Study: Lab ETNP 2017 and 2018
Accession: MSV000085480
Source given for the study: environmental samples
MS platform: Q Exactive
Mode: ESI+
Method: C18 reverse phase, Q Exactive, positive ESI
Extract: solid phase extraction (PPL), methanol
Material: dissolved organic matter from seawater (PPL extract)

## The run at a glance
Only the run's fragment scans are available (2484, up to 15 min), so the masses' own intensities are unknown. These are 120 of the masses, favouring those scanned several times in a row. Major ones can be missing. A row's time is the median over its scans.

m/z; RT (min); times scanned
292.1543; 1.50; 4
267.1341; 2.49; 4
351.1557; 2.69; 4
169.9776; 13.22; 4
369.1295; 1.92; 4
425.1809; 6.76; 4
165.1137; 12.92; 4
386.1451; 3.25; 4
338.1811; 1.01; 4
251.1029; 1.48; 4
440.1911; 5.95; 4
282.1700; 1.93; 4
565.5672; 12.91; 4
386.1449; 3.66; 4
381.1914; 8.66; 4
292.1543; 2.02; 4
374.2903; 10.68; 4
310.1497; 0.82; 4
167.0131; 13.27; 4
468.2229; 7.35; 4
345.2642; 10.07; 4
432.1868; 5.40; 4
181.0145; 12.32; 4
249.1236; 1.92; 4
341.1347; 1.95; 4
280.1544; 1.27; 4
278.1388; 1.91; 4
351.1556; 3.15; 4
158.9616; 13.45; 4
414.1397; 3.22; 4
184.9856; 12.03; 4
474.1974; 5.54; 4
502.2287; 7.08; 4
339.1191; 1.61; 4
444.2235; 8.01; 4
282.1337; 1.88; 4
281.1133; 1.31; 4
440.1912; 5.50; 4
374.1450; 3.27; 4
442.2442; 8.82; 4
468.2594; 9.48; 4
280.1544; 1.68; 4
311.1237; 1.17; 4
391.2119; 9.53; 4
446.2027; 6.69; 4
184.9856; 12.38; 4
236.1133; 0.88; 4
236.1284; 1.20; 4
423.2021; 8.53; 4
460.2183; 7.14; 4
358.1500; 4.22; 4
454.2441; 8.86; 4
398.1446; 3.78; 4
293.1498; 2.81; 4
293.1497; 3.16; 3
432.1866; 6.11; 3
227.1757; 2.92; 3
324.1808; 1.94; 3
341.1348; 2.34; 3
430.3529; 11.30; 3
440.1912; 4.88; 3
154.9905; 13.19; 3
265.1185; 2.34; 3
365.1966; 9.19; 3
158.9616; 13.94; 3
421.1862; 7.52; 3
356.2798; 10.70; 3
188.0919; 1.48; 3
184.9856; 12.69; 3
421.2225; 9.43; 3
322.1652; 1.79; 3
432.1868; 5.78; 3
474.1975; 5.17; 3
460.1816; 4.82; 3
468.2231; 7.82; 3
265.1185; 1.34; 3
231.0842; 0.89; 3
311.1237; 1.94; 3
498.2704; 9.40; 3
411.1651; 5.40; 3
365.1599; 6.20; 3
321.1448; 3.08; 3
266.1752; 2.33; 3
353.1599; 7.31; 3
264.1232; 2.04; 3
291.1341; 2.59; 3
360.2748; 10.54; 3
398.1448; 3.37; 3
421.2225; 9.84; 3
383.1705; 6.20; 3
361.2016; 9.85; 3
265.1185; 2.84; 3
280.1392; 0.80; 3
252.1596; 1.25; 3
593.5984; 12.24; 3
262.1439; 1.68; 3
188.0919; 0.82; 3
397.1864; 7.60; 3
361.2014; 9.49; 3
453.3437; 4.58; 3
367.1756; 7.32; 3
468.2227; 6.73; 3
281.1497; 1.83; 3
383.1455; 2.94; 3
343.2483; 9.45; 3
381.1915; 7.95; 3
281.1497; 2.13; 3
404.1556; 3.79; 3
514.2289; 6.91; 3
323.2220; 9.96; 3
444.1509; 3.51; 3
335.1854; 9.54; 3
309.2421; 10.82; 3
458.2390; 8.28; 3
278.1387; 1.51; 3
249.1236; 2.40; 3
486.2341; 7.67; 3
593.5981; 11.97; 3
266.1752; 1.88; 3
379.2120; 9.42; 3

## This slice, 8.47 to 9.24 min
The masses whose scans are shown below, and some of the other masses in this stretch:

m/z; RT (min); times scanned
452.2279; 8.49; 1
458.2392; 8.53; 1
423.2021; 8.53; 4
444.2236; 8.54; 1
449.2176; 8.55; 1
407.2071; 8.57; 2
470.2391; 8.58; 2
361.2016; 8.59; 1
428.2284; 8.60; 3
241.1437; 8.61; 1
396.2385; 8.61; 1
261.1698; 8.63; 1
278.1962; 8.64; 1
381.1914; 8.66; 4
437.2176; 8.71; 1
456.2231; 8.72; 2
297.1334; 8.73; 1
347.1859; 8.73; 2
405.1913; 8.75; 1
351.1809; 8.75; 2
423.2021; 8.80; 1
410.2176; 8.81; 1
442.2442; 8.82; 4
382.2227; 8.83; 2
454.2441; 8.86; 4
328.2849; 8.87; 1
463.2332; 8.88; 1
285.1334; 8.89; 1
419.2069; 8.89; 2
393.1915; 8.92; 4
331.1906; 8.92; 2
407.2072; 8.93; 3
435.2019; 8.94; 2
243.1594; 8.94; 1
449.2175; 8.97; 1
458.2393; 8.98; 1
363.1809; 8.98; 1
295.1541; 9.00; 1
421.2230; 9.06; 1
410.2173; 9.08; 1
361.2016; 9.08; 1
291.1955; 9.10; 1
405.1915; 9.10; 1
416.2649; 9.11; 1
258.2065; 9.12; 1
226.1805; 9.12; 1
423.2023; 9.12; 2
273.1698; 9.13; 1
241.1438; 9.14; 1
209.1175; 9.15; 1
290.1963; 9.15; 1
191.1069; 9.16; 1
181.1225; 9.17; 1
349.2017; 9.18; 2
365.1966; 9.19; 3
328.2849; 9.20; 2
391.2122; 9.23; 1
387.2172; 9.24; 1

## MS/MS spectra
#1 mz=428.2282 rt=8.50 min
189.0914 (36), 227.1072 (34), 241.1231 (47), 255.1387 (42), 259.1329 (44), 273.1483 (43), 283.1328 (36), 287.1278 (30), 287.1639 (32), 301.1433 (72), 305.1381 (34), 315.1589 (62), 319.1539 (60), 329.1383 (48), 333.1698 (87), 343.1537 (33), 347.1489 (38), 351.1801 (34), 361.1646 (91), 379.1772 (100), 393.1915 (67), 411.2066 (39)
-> Losses from the precursor: H2O + NH3 to 393.1915. Likely formula C21H30O8 ([M+NH4]+, ion C21H34NO8+).

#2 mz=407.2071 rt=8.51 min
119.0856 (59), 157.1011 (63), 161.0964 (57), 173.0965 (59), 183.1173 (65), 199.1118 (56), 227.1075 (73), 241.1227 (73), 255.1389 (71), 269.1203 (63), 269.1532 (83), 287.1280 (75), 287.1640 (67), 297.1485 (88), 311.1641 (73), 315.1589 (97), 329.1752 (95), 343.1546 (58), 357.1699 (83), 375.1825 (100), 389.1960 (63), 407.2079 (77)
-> Losses from the precursor: H2O to 389.1960. Likely formula C22H30O7 ([M+H]+, ion C22H31O7+).

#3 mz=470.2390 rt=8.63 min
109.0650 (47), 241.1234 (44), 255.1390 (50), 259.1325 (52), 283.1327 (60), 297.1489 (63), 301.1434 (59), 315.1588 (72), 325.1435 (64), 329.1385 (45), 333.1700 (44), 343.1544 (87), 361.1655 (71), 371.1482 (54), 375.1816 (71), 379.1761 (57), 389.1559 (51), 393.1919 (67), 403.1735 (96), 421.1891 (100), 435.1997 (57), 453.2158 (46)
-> Losses from the precursor: C3H9NO2 to 379.1761. Likely formula C23H32O9 ([M+NH4]+, ion C23H36NO9+).

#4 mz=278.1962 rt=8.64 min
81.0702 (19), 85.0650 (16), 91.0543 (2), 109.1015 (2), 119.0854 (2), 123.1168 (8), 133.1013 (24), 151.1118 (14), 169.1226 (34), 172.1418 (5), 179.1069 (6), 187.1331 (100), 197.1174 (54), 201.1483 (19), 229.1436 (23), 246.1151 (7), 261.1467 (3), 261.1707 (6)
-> Likely formula C13H24O5 ([M+NH4]+, ion C13H28NO5+).
Ranked candidates for C13H24O5 [M+NH4]+:
- dimethyl 2-hydroxyundecanedioate, COC(=O)CCCCCCCCC(O)C(=O)OC 0.11
- COC(=O)CCCCCCCC(OC)C(=O)OC (in silico) 0.04
- something else 0.85

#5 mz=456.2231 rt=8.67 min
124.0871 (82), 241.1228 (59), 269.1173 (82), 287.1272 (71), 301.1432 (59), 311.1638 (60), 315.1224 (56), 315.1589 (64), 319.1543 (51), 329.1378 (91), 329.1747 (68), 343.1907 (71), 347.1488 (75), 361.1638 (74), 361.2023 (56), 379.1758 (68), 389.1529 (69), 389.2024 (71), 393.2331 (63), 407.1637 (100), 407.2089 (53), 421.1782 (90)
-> Likely formula C22H30O9 ([M+NH4]+, ion C22H34NO9+).

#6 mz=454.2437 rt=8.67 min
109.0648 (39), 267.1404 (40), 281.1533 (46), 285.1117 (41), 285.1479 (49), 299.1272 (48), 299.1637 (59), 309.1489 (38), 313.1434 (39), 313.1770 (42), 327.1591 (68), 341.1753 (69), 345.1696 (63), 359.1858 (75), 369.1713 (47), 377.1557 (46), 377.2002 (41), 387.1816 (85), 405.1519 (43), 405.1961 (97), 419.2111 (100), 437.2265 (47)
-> Likely formula C23H32O8 ([M+NH4]+, ion C23H36NO8+).

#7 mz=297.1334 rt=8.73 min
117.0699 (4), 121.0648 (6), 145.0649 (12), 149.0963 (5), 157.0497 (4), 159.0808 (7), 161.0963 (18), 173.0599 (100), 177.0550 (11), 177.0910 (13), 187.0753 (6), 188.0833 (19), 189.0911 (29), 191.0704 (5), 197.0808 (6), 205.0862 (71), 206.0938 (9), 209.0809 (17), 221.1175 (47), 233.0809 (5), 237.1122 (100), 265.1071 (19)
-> Losses from the precursor: CH4O to 265.1071, C2H4O2 to 237.1122. Likely formula C15H20O6 ([M+H]+, ion C15H21O6+).

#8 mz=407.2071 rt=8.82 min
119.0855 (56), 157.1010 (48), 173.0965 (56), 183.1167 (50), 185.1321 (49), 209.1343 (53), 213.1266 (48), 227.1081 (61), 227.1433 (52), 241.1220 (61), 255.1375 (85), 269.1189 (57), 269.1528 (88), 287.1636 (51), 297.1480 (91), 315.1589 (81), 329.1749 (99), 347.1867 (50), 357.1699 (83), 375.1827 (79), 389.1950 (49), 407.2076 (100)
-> Losses from the precursor: C2H4O2 to 347.1867, C6H12O6 to 227.1433. Likely formula C22H30O7 ([M+H]+, ion C22H31O7+).

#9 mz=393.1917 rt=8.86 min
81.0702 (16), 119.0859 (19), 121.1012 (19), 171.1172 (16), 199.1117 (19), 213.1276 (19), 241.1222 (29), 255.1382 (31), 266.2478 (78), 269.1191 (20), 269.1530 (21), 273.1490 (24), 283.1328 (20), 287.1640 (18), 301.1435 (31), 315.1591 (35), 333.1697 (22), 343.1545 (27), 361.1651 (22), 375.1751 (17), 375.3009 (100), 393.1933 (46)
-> Losses from the precursor: CH4O to 361.1651, C2H4O2 to 333.1697, C6H12O6 to 213.1276. Likely formula C21H28O7 ([M+H]+, ion C21H29O7+).

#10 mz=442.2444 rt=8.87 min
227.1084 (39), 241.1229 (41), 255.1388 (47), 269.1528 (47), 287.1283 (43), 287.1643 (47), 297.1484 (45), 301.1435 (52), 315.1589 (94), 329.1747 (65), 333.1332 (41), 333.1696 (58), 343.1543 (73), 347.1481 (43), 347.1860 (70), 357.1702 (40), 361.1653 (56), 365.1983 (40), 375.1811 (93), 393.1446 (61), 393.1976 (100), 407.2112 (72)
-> Likely formula C22H32O8 ([M+NH4]+, ion C22H36NO8+).

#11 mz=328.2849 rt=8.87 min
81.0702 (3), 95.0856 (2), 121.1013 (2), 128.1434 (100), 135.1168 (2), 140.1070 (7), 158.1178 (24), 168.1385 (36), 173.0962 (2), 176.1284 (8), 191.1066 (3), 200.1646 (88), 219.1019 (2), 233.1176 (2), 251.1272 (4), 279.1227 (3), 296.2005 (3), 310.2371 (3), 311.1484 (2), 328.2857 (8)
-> Likely formula C19H37NO3 ([M+H]+, ion C19H38NO3+).

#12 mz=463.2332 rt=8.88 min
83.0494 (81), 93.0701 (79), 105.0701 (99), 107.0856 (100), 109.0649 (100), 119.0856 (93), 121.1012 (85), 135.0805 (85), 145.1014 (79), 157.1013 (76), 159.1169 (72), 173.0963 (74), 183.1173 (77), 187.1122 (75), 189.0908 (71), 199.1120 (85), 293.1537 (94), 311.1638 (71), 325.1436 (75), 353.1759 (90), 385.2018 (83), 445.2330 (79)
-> Tentative composition C25H35O8+.

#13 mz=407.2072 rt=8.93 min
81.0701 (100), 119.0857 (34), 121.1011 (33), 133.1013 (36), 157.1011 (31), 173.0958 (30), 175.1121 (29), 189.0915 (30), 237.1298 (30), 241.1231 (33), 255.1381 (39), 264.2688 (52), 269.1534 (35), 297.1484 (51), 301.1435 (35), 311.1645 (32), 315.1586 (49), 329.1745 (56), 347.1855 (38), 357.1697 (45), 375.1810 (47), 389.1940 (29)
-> Losses from the precursor: CH4O to 375.1810, C2H4O2 to 347.1855. Low-mass fragments fit 157.1011 C12H13+, 133.1013 C10H13+, 121.1011 C9H13+, 119.0857 C9H11+, 81.0701 C6H9+. No formula scored well. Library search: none.

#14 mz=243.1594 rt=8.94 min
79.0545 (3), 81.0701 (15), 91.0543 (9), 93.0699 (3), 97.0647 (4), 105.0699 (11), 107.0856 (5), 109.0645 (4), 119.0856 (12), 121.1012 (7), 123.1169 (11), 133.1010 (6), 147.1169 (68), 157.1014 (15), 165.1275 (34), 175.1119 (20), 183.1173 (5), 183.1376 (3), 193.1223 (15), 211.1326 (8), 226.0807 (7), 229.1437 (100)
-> A weak lead: FA 12:2;O2 methyl ester, C13H22O4, [M+H]+.

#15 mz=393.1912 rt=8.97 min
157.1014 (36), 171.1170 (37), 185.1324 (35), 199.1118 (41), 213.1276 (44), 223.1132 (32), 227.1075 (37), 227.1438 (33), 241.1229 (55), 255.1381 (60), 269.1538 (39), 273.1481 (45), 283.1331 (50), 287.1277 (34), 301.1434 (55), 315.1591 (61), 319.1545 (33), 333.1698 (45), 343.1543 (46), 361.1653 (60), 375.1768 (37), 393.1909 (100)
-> Losses from the precursor: CH4O to 361.1653, C2H4O2 to 333.1698, C6H12O6 to 213.1276. Likely formula C21H28O7 ([M+H]+, ion C21H29O7+).

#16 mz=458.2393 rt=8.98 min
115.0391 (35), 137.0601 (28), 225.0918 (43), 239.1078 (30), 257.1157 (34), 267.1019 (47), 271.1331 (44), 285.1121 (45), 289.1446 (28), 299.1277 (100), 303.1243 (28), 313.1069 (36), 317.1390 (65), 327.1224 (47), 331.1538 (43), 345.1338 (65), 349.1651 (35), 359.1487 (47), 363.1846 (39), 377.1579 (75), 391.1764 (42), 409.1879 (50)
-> Probably not a sample metabolite as such: calcium adduct ion, CaC17H39N4O6Na+.

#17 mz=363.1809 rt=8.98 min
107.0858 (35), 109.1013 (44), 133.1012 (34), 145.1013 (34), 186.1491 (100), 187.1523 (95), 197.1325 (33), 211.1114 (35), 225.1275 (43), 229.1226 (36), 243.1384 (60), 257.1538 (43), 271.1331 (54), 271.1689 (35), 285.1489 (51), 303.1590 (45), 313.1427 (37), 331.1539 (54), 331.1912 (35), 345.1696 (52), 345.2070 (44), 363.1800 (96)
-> Losses from the precursor: H2O to 345.1696, CH4O to 331.1539, C2H4O2 to 303.1590. Likely formula C20H26O6 ([M+H]+, ion C20H27O6+).

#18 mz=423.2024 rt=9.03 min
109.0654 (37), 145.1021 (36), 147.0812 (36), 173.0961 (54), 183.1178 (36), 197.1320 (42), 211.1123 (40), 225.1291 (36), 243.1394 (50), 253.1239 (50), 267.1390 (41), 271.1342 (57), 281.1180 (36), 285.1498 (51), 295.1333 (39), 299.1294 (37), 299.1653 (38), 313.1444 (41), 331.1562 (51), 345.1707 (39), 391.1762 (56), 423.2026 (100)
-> Losses from the precursor: CH4O to 391.1762, C6H12O6 to 243.1394. Likely formula C22H30O8 ([M+H]+, ion C22H31O8+).

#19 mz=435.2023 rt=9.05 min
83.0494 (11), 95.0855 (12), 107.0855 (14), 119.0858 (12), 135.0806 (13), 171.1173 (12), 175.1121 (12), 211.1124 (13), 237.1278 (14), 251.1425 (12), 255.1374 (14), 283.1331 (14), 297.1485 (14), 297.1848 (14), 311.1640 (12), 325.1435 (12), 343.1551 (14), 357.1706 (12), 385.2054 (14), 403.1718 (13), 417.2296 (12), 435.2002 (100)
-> Losses from the precursor: C6H12O6 to 255.1374. Likely formula C23H30O8 ([M+H]+, ion C23H31O8+). This scan alone may not settle the call.

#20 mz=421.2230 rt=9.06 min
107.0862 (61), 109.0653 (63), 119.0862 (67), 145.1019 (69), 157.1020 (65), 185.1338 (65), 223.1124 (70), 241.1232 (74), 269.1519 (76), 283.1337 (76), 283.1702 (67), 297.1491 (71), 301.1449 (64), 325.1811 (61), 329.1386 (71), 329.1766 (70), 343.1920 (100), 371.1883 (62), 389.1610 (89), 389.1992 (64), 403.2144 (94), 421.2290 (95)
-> Tentative composition C23H33O7+.

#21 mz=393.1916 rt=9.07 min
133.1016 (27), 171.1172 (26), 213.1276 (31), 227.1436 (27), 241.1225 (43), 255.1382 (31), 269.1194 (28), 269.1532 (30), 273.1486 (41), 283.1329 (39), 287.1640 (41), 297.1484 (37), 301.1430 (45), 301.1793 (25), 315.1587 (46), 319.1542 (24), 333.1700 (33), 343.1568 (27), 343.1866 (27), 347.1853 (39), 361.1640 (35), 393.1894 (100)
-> Losses from the precursor: CH4O to 361.1640, CH2O2 to 347.1853, C2H4O2 to 333.1700, C6H12O6 to 213.1276. Likely formula C21H28O7 ([M+H]+, ion C21H29O7+).

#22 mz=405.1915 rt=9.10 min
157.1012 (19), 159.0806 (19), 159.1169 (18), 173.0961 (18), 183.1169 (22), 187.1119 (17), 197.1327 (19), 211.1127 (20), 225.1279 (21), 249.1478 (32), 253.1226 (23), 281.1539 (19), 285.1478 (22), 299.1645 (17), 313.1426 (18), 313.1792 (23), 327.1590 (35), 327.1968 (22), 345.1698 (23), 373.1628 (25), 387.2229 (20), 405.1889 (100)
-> Elutes with scan 18, and together they fit one molecule, C22H30O8, as [M+H]+ there and [M+H-H2O]+ here. The ion is then C22H29O7+.
Ranked candidates for C22H28O7 [M+H]+:
- CC(=O)OCC12C(O)CC(C)C3(CC(c4ccoc4)OC3=O)C1CCCC21CO1 0.14
- CC(=O)OC1CC(C)C2(CC(c3ccoc3)OC2=O)C2CCCC3(CO3)C12CO 0.06
- CC(=O)OCC12C3CC(C)C4(CC(c5ccoc5)OC4=O)C1CCCC2(O)CO3 0.03
- something else 0.77

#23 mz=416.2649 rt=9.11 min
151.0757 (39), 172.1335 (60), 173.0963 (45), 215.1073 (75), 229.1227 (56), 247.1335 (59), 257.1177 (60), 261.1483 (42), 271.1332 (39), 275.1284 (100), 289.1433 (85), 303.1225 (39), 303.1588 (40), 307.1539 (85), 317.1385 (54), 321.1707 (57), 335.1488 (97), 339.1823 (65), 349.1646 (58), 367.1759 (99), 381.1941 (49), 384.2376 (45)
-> Losses from the precursor: CH4O to 384.2376. The ion is C21H38NO7+. This scan alone may not settle the call. Much of the strong signal is not assigned to this ion.

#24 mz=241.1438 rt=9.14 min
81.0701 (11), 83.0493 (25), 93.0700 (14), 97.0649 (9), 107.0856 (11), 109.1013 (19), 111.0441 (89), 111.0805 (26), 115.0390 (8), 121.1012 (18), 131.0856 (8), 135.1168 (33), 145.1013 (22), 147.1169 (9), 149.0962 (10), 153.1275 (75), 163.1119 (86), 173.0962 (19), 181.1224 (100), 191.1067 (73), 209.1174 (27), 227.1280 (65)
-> Losses from the precursor: CH4O to 209.1174, C2H4O2 to 181.1224, C5H8O4 to 109.1013. Likely formula C13H20O4 ([M+H]+, ion C13H21O4+).
Ranked candidates for C13H20O4 [M+H]+:
- methyl 7-(3-hydroxy-5-oxocyclopenten-1-yl)heptanoate, COC(=O)CCCCCCC1=CC(O)CC1=O 0.09
- methyl 7-(2,5-dioxocyclopentyl)heptanoate, COC(=O)CCCCCCC1C(=O)CCC1=O 0.09
- methyl 7-(2-methyl-5-oxo-2H-furan-4-yl)heptanoate, COC(=O)CCCCCCC1=CC(C)OC1=O 0.04
- methyl 7-(4-hydroxy-5-oxocyclopenten-1-yl)heptanoate, COC(=O)CCCCCCC1=CCC(O)C1=O 0.04
- something else 0.74

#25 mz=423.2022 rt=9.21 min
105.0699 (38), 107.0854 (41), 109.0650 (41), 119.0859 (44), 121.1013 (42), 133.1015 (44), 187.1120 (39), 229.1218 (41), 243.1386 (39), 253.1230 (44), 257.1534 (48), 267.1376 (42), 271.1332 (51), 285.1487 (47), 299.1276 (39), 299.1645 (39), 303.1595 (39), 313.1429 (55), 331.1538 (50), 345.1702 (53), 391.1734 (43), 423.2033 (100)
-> Losses from the precursor: C6H12O6 to 243.1386. Likely formula C22H30O8 ([M+H]+, ion C22H31O8+).

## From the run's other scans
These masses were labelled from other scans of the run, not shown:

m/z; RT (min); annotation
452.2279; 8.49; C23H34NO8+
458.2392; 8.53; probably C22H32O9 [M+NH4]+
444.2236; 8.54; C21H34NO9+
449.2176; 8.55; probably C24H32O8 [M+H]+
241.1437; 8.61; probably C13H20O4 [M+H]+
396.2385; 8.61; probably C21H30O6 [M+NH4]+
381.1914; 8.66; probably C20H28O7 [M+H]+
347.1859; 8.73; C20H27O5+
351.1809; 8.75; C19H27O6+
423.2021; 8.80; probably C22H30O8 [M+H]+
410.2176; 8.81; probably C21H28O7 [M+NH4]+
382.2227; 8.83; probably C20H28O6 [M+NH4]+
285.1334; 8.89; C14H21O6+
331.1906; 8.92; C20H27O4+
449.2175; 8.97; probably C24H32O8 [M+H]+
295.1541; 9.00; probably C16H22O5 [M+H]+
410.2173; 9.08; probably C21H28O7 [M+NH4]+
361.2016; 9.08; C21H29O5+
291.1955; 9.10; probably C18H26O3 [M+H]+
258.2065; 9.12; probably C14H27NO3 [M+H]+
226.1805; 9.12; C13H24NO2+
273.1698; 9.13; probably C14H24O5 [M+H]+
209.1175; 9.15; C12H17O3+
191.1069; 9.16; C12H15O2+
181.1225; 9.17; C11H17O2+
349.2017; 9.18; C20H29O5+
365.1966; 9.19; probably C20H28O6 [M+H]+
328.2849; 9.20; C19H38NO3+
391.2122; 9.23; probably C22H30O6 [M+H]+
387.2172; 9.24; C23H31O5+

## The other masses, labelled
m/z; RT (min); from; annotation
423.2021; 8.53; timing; probably [M+H-H2O]+ of the molecule that gives 458.2392 (C22H32O9)
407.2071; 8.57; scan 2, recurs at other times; probably C22H30O7 [M+H]+ (perhaps background, or a peak's tail)
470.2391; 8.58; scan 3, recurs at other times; probably C23H32O9 [M+NH4]+ (perhaps background, or a peak's tail)
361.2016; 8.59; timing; probably [M+H-H2O]+ of the molecule that gives 396.2385 (C21H30O6)
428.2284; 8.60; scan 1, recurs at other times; probably C21H30O8 [M+NH4]+ (perhaps background, or a peak's tail)
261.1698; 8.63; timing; probably [M+H]+ of the molecule that gives 278.1962 (C13H24O5)
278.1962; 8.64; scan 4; probably C13H24O5 [M+NH4]+
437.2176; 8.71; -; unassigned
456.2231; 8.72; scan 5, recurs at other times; probably C22H30O9 [M+NH4]+ (perhaps background, or a peak's tail)
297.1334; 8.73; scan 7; probably C15H20O6 [M+H]+
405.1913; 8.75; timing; probably [M+H-H2O]+ of the molecule that gives 423.2021 (C22H30O8)
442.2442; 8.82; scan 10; probably C22H32O8 [M+NH4]+
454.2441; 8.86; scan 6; probably C23H32O8 [M+NH4]+
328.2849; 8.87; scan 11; probably C19H37NO3 [M+H]+
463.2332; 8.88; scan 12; tentatively C25H35O8+
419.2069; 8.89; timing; probably [M+H-H2O]+ of the molecule that gives 454.2441 (C23H32O8)
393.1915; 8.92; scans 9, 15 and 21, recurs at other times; probably C21H28O7 [M+H]+ (perhaps background, or a peak's tail)
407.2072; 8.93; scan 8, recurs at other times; probably C22H30O7 [M+H]+ (perhaps background, or a peak's tail)
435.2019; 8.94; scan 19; probably C23H30O8 [M+H]+
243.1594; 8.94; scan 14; tentatively FA 12:2;O2 methyl ester, C13H22O4 [M+H]+
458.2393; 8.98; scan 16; probably a calcium adduct ion
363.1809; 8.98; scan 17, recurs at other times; probably C20H26O6 [M+H]+ (perhaps background, or a peak's tail)
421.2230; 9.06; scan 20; tentatively C23H33O7+
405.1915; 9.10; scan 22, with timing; probably [M+H-H2O]+ of the molecule that gives 423.2023 (C22H30O8)
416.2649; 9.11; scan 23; probably C21H38NO7+ (the spectrum may be mixed)
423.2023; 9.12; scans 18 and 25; probably C22H30O8 [M+H]+
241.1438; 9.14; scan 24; probably C13H20O4 [M+H]+
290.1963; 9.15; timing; probably [M+NH4]+ of the molecule that gives 273.1698 (C14H24O5)

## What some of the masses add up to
- At 8.53 min, 2 masses probably come from one molecule, C22H32O9: 458.2392 [M+NH4]+ and 423.2021 [M+H-H2O]+.
- At 8.61 min, 2 masses probably come from one molecule, C21H30O6: 396.2385 [M+NH4]+ and 361.2016 [M+H-H2O]+.
- At 8.64 min, 2 masses probably come from one molecule, C13H24O5: 278.1962 [M+NH4]+ and 261.1698 [M+H]+.
- At 8.80 min, 2 masses probably come from one molecule, C22H30O8: 423.2021 [M+H]+ and 405.1913 [M+H-H2O]+.
- At 8.86 min, 2 masses probably come from one molecule, C23H32O8: 454.2441 [M+NH4]+ and 419.2069 [M+H-H2O]+.
- At 9.12 min, 2 masses probably come from one molecule, C22H30O8: 423.2023 [M+H]+ and 405.1915 [M+H-H2O]+.
- At 9.13 min, 2 masses probably come from one molecule, C14H24O5: 273.1698 [M+H]+ and 290.1963 [M+NH4]+.